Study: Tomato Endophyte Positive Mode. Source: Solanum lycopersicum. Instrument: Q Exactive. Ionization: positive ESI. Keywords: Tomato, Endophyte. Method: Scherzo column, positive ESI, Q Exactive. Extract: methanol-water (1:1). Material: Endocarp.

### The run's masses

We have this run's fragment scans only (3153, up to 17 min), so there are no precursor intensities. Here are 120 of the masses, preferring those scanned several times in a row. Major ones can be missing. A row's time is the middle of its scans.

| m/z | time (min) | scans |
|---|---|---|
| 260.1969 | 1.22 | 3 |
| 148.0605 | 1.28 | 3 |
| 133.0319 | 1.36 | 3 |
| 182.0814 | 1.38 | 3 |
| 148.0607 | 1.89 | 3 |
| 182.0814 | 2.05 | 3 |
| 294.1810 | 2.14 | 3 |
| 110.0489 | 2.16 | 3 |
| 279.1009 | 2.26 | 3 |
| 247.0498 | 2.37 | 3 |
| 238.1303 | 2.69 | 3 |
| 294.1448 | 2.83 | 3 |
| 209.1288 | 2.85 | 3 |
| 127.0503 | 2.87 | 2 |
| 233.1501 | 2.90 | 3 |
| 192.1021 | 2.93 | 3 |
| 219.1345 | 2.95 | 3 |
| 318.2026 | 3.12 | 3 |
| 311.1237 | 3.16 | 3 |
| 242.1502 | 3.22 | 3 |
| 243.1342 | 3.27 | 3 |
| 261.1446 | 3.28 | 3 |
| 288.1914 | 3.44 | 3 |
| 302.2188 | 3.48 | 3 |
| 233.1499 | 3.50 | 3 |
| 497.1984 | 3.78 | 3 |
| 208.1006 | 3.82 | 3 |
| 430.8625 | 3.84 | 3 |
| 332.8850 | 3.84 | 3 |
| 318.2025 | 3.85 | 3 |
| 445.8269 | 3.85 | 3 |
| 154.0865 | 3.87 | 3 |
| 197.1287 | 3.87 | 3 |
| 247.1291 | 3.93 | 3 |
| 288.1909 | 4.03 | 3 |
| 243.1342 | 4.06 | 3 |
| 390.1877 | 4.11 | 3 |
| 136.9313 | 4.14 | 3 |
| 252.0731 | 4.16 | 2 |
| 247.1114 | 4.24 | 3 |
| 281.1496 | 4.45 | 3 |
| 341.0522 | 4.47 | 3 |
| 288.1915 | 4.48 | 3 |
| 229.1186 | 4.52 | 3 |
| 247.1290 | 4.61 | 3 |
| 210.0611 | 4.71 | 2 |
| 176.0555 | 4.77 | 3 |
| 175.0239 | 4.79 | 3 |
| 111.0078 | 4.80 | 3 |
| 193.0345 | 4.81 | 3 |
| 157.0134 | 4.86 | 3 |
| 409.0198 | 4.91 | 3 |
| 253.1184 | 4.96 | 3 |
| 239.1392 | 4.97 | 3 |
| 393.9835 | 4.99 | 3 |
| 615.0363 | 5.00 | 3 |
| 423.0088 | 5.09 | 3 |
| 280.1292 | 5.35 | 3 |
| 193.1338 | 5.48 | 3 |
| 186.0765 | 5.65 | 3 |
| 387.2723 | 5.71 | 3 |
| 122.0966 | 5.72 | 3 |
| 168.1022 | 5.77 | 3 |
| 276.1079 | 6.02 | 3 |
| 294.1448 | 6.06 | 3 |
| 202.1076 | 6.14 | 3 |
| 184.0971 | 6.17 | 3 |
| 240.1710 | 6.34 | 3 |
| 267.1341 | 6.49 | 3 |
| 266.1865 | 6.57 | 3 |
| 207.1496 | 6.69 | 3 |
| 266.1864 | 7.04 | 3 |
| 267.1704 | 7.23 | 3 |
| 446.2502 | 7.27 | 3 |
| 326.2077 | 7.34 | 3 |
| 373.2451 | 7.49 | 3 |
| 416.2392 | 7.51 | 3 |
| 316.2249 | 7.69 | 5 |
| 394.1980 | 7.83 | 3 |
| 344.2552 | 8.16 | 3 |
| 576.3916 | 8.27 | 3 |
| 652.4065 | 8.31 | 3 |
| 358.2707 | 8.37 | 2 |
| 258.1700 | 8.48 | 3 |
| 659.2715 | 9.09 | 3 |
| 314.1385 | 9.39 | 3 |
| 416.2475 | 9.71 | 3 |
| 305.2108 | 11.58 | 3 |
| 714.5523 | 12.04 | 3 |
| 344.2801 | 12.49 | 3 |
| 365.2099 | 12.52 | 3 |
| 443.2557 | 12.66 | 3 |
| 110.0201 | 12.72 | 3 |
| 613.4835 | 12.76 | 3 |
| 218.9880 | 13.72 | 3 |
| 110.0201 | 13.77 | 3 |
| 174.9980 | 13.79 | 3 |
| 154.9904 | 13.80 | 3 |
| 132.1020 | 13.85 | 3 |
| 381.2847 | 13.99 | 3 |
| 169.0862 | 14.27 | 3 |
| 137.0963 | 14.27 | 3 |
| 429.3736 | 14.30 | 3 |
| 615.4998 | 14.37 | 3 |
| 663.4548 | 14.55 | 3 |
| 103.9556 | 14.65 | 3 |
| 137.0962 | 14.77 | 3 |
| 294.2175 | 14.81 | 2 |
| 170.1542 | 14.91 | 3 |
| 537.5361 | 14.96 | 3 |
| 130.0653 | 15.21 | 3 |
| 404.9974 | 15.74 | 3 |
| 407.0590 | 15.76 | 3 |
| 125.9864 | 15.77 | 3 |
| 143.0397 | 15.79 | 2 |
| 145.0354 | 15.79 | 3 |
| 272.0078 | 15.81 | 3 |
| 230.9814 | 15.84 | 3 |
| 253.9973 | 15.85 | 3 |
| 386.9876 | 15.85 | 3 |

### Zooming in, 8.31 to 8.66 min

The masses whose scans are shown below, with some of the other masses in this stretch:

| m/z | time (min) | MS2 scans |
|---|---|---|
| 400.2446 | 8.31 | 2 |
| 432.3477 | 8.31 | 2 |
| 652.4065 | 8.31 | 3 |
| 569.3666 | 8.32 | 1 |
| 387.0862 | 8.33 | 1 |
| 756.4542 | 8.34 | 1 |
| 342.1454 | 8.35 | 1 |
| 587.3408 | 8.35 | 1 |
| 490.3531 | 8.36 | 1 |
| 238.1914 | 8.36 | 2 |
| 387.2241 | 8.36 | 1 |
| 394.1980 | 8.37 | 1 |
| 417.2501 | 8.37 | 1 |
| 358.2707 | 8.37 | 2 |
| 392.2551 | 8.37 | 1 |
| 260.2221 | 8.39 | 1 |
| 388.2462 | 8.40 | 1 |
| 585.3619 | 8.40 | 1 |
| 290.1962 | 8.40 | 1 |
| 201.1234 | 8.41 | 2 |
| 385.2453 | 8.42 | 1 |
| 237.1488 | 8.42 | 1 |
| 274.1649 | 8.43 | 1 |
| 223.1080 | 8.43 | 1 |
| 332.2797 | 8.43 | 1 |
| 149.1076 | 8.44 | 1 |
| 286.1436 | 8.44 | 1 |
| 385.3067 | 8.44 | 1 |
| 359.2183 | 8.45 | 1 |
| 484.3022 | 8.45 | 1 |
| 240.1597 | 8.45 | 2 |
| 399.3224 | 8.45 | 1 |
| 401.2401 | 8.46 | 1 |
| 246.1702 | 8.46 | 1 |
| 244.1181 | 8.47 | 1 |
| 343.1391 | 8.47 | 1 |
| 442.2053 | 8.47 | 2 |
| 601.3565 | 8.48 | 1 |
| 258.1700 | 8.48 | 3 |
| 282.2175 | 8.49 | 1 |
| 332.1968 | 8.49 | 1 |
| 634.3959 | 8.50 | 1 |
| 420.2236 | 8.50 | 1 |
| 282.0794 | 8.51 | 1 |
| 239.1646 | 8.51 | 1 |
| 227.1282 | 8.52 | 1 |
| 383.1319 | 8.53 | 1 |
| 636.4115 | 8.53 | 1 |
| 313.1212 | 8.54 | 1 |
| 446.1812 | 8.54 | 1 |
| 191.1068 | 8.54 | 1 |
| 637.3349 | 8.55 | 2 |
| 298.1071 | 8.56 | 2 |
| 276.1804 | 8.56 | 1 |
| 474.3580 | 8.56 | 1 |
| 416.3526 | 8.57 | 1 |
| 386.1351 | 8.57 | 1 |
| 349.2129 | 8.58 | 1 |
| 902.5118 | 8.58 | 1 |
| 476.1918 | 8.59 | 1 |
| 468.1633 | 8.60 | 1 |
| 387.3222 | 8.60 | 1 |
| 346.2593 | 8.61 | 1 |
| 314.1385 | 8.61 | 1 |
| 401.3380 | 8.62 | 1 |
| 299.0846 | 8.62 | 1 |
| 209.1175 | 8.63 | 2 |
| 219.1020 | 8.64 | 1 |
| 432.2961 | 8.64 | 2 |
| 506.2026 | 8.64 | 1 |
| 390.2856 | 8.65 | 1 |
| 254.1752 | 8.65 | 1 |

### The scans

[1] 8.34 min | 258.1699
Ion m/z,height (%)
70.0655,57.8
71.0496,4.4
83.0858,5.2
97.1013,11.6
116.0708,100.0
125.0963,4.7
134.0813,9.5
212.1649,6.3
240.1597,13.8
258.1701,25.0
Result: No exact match. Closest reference: 3-hydroxyundecanoyl proline, CCCCCCCCC(O)CC(=O)N1CCCC1C(=O)O ([M+H]+ 300.2169), shifted by -42.0470 (-C3H6). Formula C13H23NO4, [M+H]+. Likely change: C3H6 fewer (shorter chain). The formula is firmer than the structure.
Annotated peaks:
70.0655: C4H8N+
83.0858: C6H11+
97.1013: C7H13+
116.0708: C5H10NO2+
125.0963: C8H13O+
212.1649: C12H22NO2+
240.1597: C13H22NO3+
258.1701: precursor

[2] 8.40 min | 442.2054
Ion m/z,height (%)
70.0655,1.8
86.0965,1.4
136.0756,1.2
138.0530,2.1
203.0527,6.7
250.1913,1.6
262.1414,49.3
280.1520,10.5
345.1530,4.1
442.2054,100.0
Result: Likely formula C19H33NO9 ([M+Na]+, ion C19H33NNaO9+).
Annotated peaks:
138.0530: C5H9NNaO2+
203.0527: C6H12NaO6+
262.1414: C13H21NNaO3+
280.1520: C13H23NNaO4+
345.1530: C14H26NaO8+
442.2054: precursor

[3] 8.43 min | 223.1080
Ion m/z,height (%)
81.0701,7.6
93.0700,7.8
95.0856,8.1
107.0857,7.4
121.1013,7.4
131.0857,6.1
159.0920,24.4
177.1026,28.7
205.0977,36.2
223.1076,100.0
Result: Likely formula C11H14N2O3 ([M+H]+, ion C11H15N2O3+).
Annotated peaks:
81.0701: C6H9+
93.0700: C7H9+
95.0856: C7H11+
107.0857: C8H11+
121.1013: C9H13+
131.0857: C10H11+
159.0920: C10H11N2+
177.1026: C10H13N2O+
205.0977: C11H13N2O2+
223.1076: precursor

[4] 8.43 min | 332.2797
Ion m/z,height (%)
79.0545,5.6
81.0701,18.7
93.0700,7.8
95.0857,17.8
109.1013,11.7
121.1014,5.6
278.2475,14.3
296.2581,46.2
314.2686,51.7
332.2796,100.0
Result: The ion is C18H38NO4+.
Annotated peaks:
79.0545: C6H7+
81.0701: C6H9+
93.0700: C7H9+
95.0857: C7H11+
109.1013: C8H13+
121.1014: C9H13+
278.2475: C18H32NO+
296.2581: C18H34NO2+
314.2686: C18H36NO3+
332.2796: precursor

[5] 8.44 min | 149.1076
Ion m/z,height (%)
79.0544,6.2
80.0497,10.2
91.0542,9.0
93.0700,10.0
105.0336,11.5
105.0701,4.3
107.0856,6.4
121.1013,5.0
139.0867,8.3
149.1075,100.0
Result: Likely formula C9H12N2 ([M+H]+, ion C9H13N2+).
Annotated peaks:
79.0544: C6H7+
80.0497: C5H6N+
91.0542: C7H7+
93.0700: C7H9+
105.0701: C8H9+
107.0856: C8H11+
149.1075: precursor

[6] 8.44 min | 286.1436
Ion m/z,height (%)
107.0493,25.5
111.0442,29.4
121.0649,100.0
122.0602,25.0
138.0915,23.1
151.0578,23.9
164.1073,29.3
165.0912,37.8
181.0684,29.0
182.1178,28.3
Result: Best ion formula, uncertain: C17H20NO3+.
Structure candidates for C17H19NO3 [M+H]+, most likely first:
3-(4-hydroxyphenyl)-N-[2-(4-hydroxyphenyl)ethyl]propanamide, O=C(CCc1ccc(O)cc1)NCCc1ccc(O)cc1, p=0.21
other, p=0.79
Annotated peaks:
107.0493: C7H7O+
111.0442: C6H7O2+
121.0649: C8H9O+
122.0602: C7H8NO+
138.0915: C8H12NO+
164.1073: C10H14NO+
165.0912: C10H13O2+
182.1178: C10H16NO2+

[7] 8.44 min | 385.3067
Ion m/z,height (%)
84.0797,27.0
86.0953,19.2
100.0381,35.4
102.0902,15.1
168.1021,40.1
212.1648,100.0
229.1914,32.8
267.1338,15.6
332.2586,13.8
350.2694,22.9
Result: Best ion formula, uncertain: C21H41N2O4+.
Annotated peaks:
168.1021: C9H14NO2+
212.1648: C12H22NO2+
229.1914: C12H25N2O2+
332.2586: C21H34NO2+
350.2694: C21H36NO3+

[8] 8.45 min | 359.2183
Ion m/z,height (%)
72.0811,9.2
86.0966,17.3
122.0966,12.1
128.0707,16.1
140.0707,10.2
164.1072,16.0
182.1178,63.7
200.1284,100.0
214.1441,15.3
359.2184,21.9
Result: Likely formula C17H30N2O6 ([M+H]+, ion C17H31N2O6+). Class: Carboxylic acids and derivatives.
Annotated peaks:
72.0811: C4H10N+
86.0966: C5H12N+
122.0966: C8H12N+
128.0707: C6H10NO2+
140.0707: C7H10NO2+
164.1072: C10H14NO+
182.1178: C10H16NO2+
200.1284: C10H18NO3+
214.1441: C11H20NO3+
359.2184: precursor

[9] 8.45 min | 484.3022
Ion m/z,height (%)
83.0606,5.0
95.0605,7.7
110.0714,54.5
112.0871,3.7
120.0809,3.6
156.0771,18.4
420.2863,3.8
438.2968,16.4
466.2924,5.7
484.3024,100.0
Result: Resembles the [M+H]+ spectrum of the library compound (CCCCCCCCCCCC(=O)NC(Cc1c[nH]cn1)C(=O)O, m/z 338.2438); the precursor differs by +C6H10O4. Formula C24H41N3O7, [M+H]+. The formula is firmer than the structure.
Annotated peaks:
83.0606: C4H7N2+
95.0605: C5H7N2+
110.0714: C5H8N3+
112.0871: C5H10N3+
156.0771: C6H10N3O2+
438.2968: C23H40N3O5+
466.2924: C24H40N3O6+
484.3024: precursor

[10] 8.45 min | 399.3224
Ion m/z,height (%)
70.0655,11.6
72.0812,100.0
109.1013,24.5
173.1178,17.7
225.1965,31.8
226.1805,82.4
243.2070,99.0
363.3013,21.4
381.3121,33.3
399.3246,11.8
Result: Likely formula C22H42N2O4 ([M+H]+, ion C22H43N2O4+).
Annotated peaks:
70.0655: C4H8N+
72.0812: C4H10N+
109.1013: C8H13+
173.1178: C9H17O3+
225.1965: C13H25N2O+
226.1805: C13H24NO2+
243.2070: C13H27N2O2+
363.3013: C22H39N2O2+
381.3121: C22H41N2O3+
399.3246: precursor

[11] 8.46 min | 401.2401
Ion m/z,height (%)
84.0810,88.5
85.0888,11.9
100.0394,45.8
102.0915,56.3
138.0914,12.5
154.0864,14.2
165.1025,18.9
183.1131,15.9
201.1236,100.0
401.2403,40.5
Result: [M+H]+ of C18H32N4O6. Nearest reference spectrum Bisucaberin, O=C1CCC(=O)N(O)CCCCCNC(=O)CCC(=O)N(O)CCCCCN1; the fit is partial, so an isomer is as likely. Belongs to Macrolactams.
Annotated peaks:
84.0810: C5H10N+
100.0394: C4H6NO2+
102.0915: C5H12NO+
138.0914: C8H12NO+
154.0864: C8H12NO2+
165.1025: C9H13N2O+
183.1131: C9H15N2O2+
201.1236: C9H17N2O3+
401.2403: precursor

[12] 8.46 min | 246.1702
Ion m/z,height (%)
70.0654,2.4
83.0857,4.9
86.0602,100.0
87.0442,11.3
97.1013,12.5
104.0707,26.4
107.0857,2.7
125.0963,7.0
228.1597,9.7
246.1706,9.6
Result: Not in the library, but it fragments like 3-hydroxylauroyl GABA (CCCCCCCCCC(O)CC(=O)NCCCC(=O)O) offset by -56.0626 = -C4H8. That gives C12H23NO4 ([M+H]+). Probably C4H8 fewer (shorter chain); the site is not known. The scaffold is a hypothesis.
Annotated peaks:
83.0857: C6H11+
86.0602: C4H8NO+
87.0442: C4H7O2+
97.1013: C7H13+
104.0707: C4H10NO2+
107.0857: C8H11+
125.0963: C8H13O+
228.1597: C12H22NO3+
246.1706: precursor

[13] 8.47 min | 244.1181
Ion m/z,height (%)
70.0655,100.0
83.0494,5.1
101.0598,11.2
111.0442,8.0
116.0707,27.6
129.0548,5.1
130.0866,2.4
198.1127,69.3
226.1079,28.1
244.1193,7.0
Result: Likely formula C11H17NO5 ([M+H]+, ion C11H18NO5+). Class: Carboxylic acids and derivatives.
Structure candidates for C11H17NO5 [M+H]+, most likely first:
O=C(O)CCCCC(=O)N1CCCC1C(=O)O (in silico), p=0.20
CC(CCC(=O)OC(=O)C1CCCN1)C(=O)O, p=0.03
other, p=0.77
Annotated peaks:
70.0655: C4H8N+
83.0494: C5H7O+
101.0598: C5H9O2+
111.0442: C6H7O2+
116.0707: C5H10NO2+
129.0548: C6H9O3+
198.1127: C10H16NO3+
226.1079: C11H16NO4+
244.1193: precursor

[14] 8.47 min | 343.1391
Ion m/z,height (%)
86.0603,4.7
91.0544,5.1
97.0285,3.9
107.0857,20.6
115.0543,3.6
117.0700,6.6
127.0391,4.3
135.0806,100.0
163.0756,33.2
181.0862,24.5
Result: The ion is C16H23O8+.
Annotated peaks:
91.0544: C7H7+
107.0857: C8H11+
117.0700: C9H9+
127.0391: C6H7O3+
135.0806: C9H11O+
163.0756: C10H11O2+
181.0862: C10H13O3+

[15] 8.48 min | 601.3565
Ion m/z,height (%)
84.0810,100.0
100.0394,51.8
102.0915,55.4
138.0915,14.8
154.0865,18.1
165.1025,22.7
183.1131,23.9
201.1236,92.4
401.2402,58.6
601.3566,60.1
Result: [M+H]+ of deferrioxamine E (C27H48N6O9); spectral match. O=C1CCC(=O)N(O)CCCCCNC(=O)CCC(=O)N(O)CCCCCNC(=O)CCC(=O)N(O)CCCCCN1 A positional isomer or stereoisomer could give the same spectrum. Compound class: Macrolactams.
Annotated peaks:
84.0810: C5H10N+
100.0394: C4H6NO2+
102.0915: C5H12NO+
138.0915: C8H12NO+
154.0865: C8H12NO2+
165.1025: C9H13N2O+
183.1131: C9H15N2O2+
201.1236: C9H17N2O3+
401.2402: C18H33N4O6+
601.3566: precursor

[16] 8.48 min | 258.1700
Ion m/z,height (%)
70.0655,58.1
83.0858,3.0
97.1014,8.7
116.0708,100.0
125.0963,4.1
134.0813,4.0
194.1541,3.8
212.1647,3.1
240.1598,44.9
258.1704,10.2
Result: The ion is C13H24NO4+. Class: Carboxylic acids and derivatives.
Annotated peaks:
70.0655: C4H8N+
97.1014: C7H13+
116.0708: C5H10NO2+
125.0963: C8H13O+
134.0813: C5H12NO3+
240.1598: C13H22NO3+
258.1704: precursor

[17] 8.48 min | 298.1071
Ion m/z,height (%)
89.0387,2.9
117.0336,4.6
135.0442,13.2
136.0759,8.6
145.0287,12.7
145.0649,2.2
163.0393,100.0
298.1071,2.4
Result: The ion is C17H16NO4+.
Annotated peaks:
117.0336: C8H5O+
135.0442: C8H7O2+
136.0759: C8H10NO+
145.0287: C9H5O2+
163.0393: C9H7O3+
298.1071: precursor

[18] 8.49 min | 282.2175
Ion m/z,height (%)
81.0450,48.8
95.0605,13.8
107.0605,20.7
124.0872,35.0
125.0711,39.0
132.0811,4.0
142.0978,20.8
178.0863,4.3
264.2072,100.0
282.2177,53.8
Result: Likely formula C15H27N3O2 ([M+H]+, ion C15H28N3O2+).
Structure candidates for C15H27N3O2 [M+H]+, most likely first:
CCCCCCCCC(=O)NC(CO)Cc1cnc[nH]1 (in silico), p=0.20
other, p=0.80
Annotated peaks:
81.0450: C4H5N2+
95.0605: C5H7N2+
107.0605: C6H7N2+
124.0872: C6H10N3+
125.0711: C6H9N2O+
142.0978: C6H12N3O+
264.2072: C15H26N3O+
282.2177: precursor

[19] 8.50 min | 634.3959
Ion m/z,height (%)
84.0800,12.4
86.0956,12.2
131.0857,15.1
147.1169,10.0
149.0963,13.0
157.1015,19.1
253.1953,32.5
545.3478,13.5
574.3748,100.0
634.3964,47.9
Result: Likely formula C35H55NO9 ([M+H]+, ion C35H56NO9+). Class: Steroids and steroid derivatives.
Structure candidates for C35H55NO9 [M+H]+, most likely first:
CC(=O)OC1CC(C)CNC12OC1CC3C4CC=C5CC(OC6OC(CO)C(O)C(O)C6O)CCC5(C)C4CCC3(C)C1C2C (in silico), p=0.15
CC(=O)OC1CC2C(CC=C3CC(OC4OC(CO)C(O)C(O)C4O)CCC32C)C2CCC(C(C)(O)C3=NCC(C)CC3)C12C, p=0.04
other, p=0.81
Annotated peaks:
84.0800: C5H10N+
131.0857: C10H11+
147.1169: C11H15+
149.0963: C10H13O+
157.1015: C12H13+
253.1953: C19H25+
545.3478: C32H49O7+
574.3748: C33H52NO7+
634.3964: precursor

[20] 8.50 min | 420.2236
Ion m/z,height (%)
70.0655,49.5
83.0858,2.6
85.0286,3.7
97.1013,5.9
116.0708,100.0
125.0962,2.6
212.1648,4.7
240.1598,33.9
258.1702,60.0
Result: Elutes with scan 2, and together they fit one molecule, C19H33NO9, as [M+Na]+ there and [M+H]+ here. The ion is then C19H34NO9+.
Annotated peaks:
70.0655: C4H8N+
97.1013: C7H13+
116.0708: C5H10NO2+
212.1648: C12H22NO2+
240.1598: C13H22NO3+
258.1702: C13H24NO4+

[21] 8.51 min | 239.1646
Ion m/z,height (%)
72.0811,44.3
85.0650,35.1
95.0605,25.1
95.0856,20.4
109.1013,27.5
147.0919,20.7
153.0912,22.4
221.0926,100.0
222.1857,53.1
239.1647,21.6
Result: The ion is C14H23O3+.

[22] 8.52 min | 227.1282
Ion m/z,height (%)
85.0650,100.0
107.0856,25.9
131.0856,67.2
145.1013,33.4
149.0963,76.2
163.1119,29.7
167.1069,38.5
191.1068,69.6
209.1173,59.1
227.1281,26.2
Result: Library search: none. Formula: undetermined. Neutral losses: H2O to 209.1173, 2 H2O to 191.1068, C2H4O2 to 167.1069, CH2O2 + H2O to 163.1119. By mass alone: 163.1119 C11H15O+, 149.0963 C10H13O+, 107.0856 C8H11+, 85.0650 C5H9O+.

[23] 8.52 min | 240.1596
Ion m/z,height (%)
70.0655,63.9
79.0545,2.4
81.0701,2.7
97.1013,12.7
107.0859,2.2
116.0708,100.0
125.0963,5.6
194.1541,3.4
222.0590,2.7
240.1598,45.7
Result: Elutes with scan 1, and together they fit one molecule, C13H23NO4, as [M+H]+ there and [M+H-H2O]+ here. The ion is then C13H22NO3+.
Annotated peaks:
70.0655: C4H8N+
79.0545: C6H7+
81.0701: C6H9+
97.1013: C7H13+
107.0859: C8H11+
116.0708: C5H10NO2+
125.0963: C8H13O+
194.1541: C12H20NO+
240.1598: precursor

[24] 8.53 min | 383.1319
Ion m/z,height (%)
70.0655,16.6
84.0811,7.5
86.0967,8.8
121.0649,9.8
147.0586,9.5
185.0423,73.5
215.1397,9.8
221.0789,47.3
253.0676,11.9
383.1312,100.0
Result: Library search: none. Formula: undetermined. Neutral losses: C6H10O5 to 221.0789. By mass alone: 121.0649 C8H9O+, 86.0967 C5H12N+, 84.0811 C5H10N+, 70.0655 C4H8N+.

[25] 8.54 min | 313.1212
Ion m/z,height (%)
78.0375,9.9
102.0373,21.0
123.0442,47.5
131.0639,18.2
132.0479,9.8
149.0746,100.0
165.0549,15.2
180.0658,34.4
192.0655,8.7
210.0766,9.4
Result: Likely formula C14H20N2O4S ([M+H]+, ion C14H21N2O4S+).
Annotated peaks:
78.0375: C2H8NS+
102.0373: C4H8NS+
123.0442: C7H7O2+
131.0639: C5H11N2S+
132.0479: C5H10NOS+
149.0746: C5H13N2OS+
165.0549: C9H9O3+
180.0658: C9H10NO3+
192.0655: C10H10NO3+
210.0766: C10H12NO4+

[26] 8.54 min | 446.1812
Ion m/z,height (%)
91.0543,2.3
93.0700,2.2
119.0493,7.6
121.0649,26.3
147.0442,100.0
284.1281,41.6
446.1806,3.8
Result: The ion is C23H28NO8+. Class: Organooxygen compounds.
Annotated peaks:
119.0493: C8H7O+
121.0649: C8H9O+
147.0442: C9H7O2+
284.1281: C17H18NO3+
446.1806: precursor

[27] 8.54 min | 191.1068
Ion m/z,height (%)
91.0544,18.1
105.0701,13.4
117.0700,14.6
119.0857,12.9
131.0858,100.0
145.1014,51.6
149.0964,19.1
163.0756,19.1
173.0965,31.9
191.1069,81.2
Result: The ion is C12H15O2+. May be an in-source fragment.
Annotated peaks:
91.0544: C7H7+
105.0701: C8H9+
117.0700: C9H9+
119.0857: C9H11+
131.0858: C10H11+
145.1014: C11H13+
149.0964: C10H13O+
163.0756: C10H11O2+
173.0965: C12H13O+
191.1069: precursor

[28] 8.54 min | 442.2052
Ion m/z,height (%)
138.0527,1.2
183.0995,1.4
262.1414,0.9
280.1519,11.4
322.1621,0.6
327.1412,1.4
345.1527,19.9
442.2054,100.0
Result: Likely formula C19H33NO9 ([M+Na]+, ion C19H33NNaO9+). Class: Fatty Acyls.
Annotated peaks:
138.0527: C5H9NNaO2+
183.0995: C8H16NaO3+
262.1414: C13H21NNaO3+
280.1519: C13H23NNaO4+
327.1412: C14H24NaO7+
345.1527: C14H26NaO8+
442.2054: precursor

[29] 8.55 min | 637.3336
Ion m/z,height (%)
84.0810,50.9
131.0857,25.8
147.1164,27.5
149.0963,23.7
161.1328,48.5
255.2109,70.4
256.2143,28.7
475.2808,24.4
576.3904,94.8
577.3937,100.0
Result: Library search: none. Formula: undetermined. Neutral losses: C6H10O5 to 475.2808. By mass alone: 161.1328 C12H17+, 149.0963 C10H13O+, 147.1164 C11H15+, 131.0857 C10H11+, 84.0810 C5H10N+.

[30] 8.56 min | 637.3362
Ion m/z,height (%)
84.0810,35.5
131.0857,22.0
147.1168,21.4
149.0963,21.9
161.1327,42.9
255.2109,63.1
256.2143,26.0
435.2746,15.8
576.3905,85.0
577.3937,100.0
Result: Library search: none. Formula: undetermined. By mass alone: 161.1327 C12H17+, 149.0963 C10H13O+, 147.1168 C11H15+, 131.0857 C10H11+, 84.0810 C5H10N+.

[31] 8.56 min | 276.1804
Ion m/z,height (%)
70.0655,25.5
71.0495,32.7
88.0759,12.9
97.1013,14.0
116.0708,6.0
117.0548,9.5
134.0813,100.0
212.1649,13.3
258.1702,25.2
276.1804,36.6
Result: Likely formula C13H25NO5 ([M+H]+, ion C13H26NO5+).
Annotated peaks:
70.0655: C4H8N+
71.0495: C4H7O+
88.0759: C4H10NO+
97.1013: C7H13+
116.0708: C5H10NO2+
117.0548: C5H9O3+
134.0813: C5H12NO3+
212.1649: C12H22NO2+
258.1702: C13H24NO4+
276.1804: precursor

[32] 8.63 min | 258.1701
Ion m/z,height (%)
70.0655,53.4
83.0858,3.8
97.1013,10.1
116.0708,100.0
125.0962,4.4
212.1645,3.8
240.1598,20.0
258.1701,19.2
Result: Elutes with scan 31, and the two masses fit one molecule, C13H25NO5, as [M+H]+ there and [M+H-H2O]+ here. So this ion is probably C13H24NO4+.
Annotated peaks:
70.0655: C4H8N+
97.1013: C7H13+
116.0708: C5H10NO2+
125.0962: C8H13O+
240.1598: C13H22NO3+
258.1701: precursor

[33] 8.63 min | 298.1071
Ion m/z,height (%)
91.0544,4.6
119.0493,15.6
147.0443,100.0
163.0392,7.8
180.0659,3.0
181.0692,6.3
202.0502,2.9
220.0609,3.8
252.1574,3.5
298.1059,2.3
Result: The ion is C17H16NO4+.
Annotated peaks:
91.0544: C7H7+
119.0493: C8H7O+
147.0443: C9H7O2+
163.0392: C9H7O3+
298.1059: precursor

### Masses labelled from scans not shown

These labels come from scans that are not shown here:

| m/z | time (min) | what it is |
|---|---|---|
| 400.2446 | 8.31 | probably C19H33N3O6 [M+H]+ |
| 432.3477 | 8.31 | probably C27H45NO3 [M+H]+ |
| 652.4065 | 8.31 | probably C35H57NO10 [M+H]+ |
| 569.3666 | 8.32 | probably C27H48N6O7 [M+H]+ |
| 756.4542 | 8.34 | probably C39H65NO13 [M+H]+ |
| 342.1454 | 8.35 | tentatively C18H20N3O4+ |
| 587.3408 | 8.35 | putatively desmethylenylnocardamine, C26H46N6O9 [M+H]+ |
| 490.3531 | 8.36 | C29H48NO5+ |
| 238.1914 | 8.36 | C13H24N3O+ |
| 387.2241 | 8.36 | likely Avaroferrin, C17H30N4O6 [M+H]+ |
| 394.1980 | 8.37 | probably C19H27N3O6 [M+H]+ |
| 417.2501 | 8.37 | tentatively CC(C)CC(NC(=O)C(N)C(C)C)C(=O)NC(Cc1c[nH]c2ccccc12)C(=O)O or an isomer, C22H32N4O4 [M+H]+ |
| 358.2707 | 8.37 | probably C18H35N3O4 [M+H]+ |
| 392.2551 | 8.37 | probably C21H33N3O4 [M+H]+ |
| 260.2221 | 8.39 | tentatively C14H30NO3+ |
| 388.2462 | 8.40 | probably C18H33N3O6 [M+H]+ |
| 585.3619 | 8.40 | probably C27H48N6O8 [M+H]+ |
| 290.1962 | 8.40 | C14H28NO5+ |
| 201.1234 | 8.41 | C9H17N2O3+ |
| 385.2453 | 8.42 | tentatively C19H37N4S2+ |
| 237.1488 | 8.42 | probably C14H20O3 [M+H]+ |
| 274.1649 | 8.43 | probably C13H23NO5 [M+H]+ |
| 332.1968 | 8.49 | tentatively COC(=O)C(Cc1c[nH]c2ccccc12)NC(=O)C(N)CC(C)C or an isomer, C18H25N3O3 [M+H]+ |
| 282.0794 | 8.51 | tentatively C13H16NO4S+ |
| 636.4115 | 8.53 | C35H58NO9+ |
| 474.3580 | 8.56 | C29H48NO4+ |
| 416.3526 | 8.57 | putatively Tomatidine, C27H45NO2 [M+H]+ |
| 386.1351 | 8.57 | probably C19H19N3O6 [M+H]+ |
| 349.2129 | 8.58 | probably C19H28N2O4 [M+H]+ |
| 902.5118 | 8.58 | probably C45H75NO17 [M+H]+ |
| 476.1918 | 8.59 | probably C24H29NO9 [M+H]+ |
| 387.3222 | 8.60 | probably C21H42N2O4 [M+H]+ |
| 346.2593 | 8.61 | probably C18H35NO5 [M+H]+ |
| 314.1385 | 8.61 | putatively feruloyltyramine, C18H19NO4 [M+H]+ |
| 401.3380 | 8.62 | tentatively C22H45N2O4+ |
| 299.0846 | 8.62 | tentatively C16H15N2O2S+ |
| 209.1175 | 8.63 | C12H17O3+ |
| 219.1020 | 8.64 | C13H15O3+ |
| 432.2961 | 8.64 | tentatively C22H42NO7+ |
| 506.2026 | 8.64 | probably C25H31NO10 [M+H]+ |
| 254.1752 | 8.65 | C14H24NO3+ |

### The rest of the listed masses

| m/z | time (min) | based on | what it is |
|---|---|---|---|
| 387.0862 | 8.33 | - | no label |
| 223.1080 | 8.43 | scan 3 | probably C11H14N2O3 [M+H]+ |
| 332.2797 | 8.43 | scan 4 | C18H38NO4+ |
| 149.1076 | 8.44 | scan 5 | probably C9H12N2 [M+H]+ |
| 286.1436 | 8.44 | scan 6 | tentatively C17H20NO3+ |
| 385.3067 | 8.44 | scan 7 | tentatively C21H41N2O4+ |
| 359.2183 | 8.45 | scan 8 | probably C17H30N2O6 [M+H]+ |
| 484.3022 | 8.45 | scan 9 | probably C24H41N3O7 [M+H]+ |
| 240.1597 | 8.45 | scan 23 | C13H22NO3+ |
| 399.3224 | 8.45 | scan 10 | probably C22H42N2O4 [M+H]+ |
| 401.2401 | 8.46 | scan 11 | tentatively Bisucaberin or an isomer, C18H32N4O6 [M+H]+ |
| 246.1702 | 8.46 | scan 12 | probably C12H23NO4 [M+H]+ |
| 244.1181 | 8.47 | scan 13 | probably C11H17NO5 [M+H]+ |
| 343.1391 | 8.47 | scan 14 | C16H23O8+ |
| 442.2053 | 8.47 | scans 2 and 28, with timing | probably [M+Na]+ of the molecule that gives 420.2236 (C19H33NO9) |
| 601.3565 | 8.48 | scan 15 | putatively deferrioxamine E, C27H48N6O9 [M+H]+ |
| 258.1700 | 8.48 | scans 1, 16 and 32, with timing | probably [M+H-H2O]+ of the molecule that gives 276.1804 (C13H25NO5) |
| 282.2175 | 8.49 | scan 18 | probably C15H27N3O2 [M+H]+ |
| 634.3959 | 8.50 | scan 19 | probably C35H55NO9 [M+H]+ |
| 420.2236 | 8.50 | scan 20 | probably C19H33NO9 [M+H]+ |
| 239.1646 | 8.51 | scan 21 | probably C14H23O3+ |
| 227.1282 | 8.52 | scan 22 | no label |
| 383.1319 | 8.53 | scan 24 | no label |
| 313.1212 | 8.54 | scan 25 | probably C14H20N2O4S [M+H]+ |
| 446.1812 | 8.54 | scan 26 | C23H28NO8+ |
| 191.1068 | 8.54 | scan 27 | C12H15O2+ |
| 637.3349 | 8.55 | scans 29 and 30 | no label |
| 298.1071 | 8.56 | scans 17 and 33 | C17H16NO4+ |
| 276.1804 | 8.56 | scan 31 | probably C13H25NO5 [M+H]+ |
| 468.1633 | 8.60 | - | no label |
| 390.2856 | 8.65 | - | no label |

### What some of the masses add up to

- At 8.50 min, 2 masses probably come from one molecule, C19H33NO9: 420.2236 [M+H]+ and 442.2053 [M+Na]+.
- At 8.56 min, 2 masses probably come from one molecule, C13H25NO5: 276.1804 [M+H]+ and 258.1700 [M+H-H2O]+.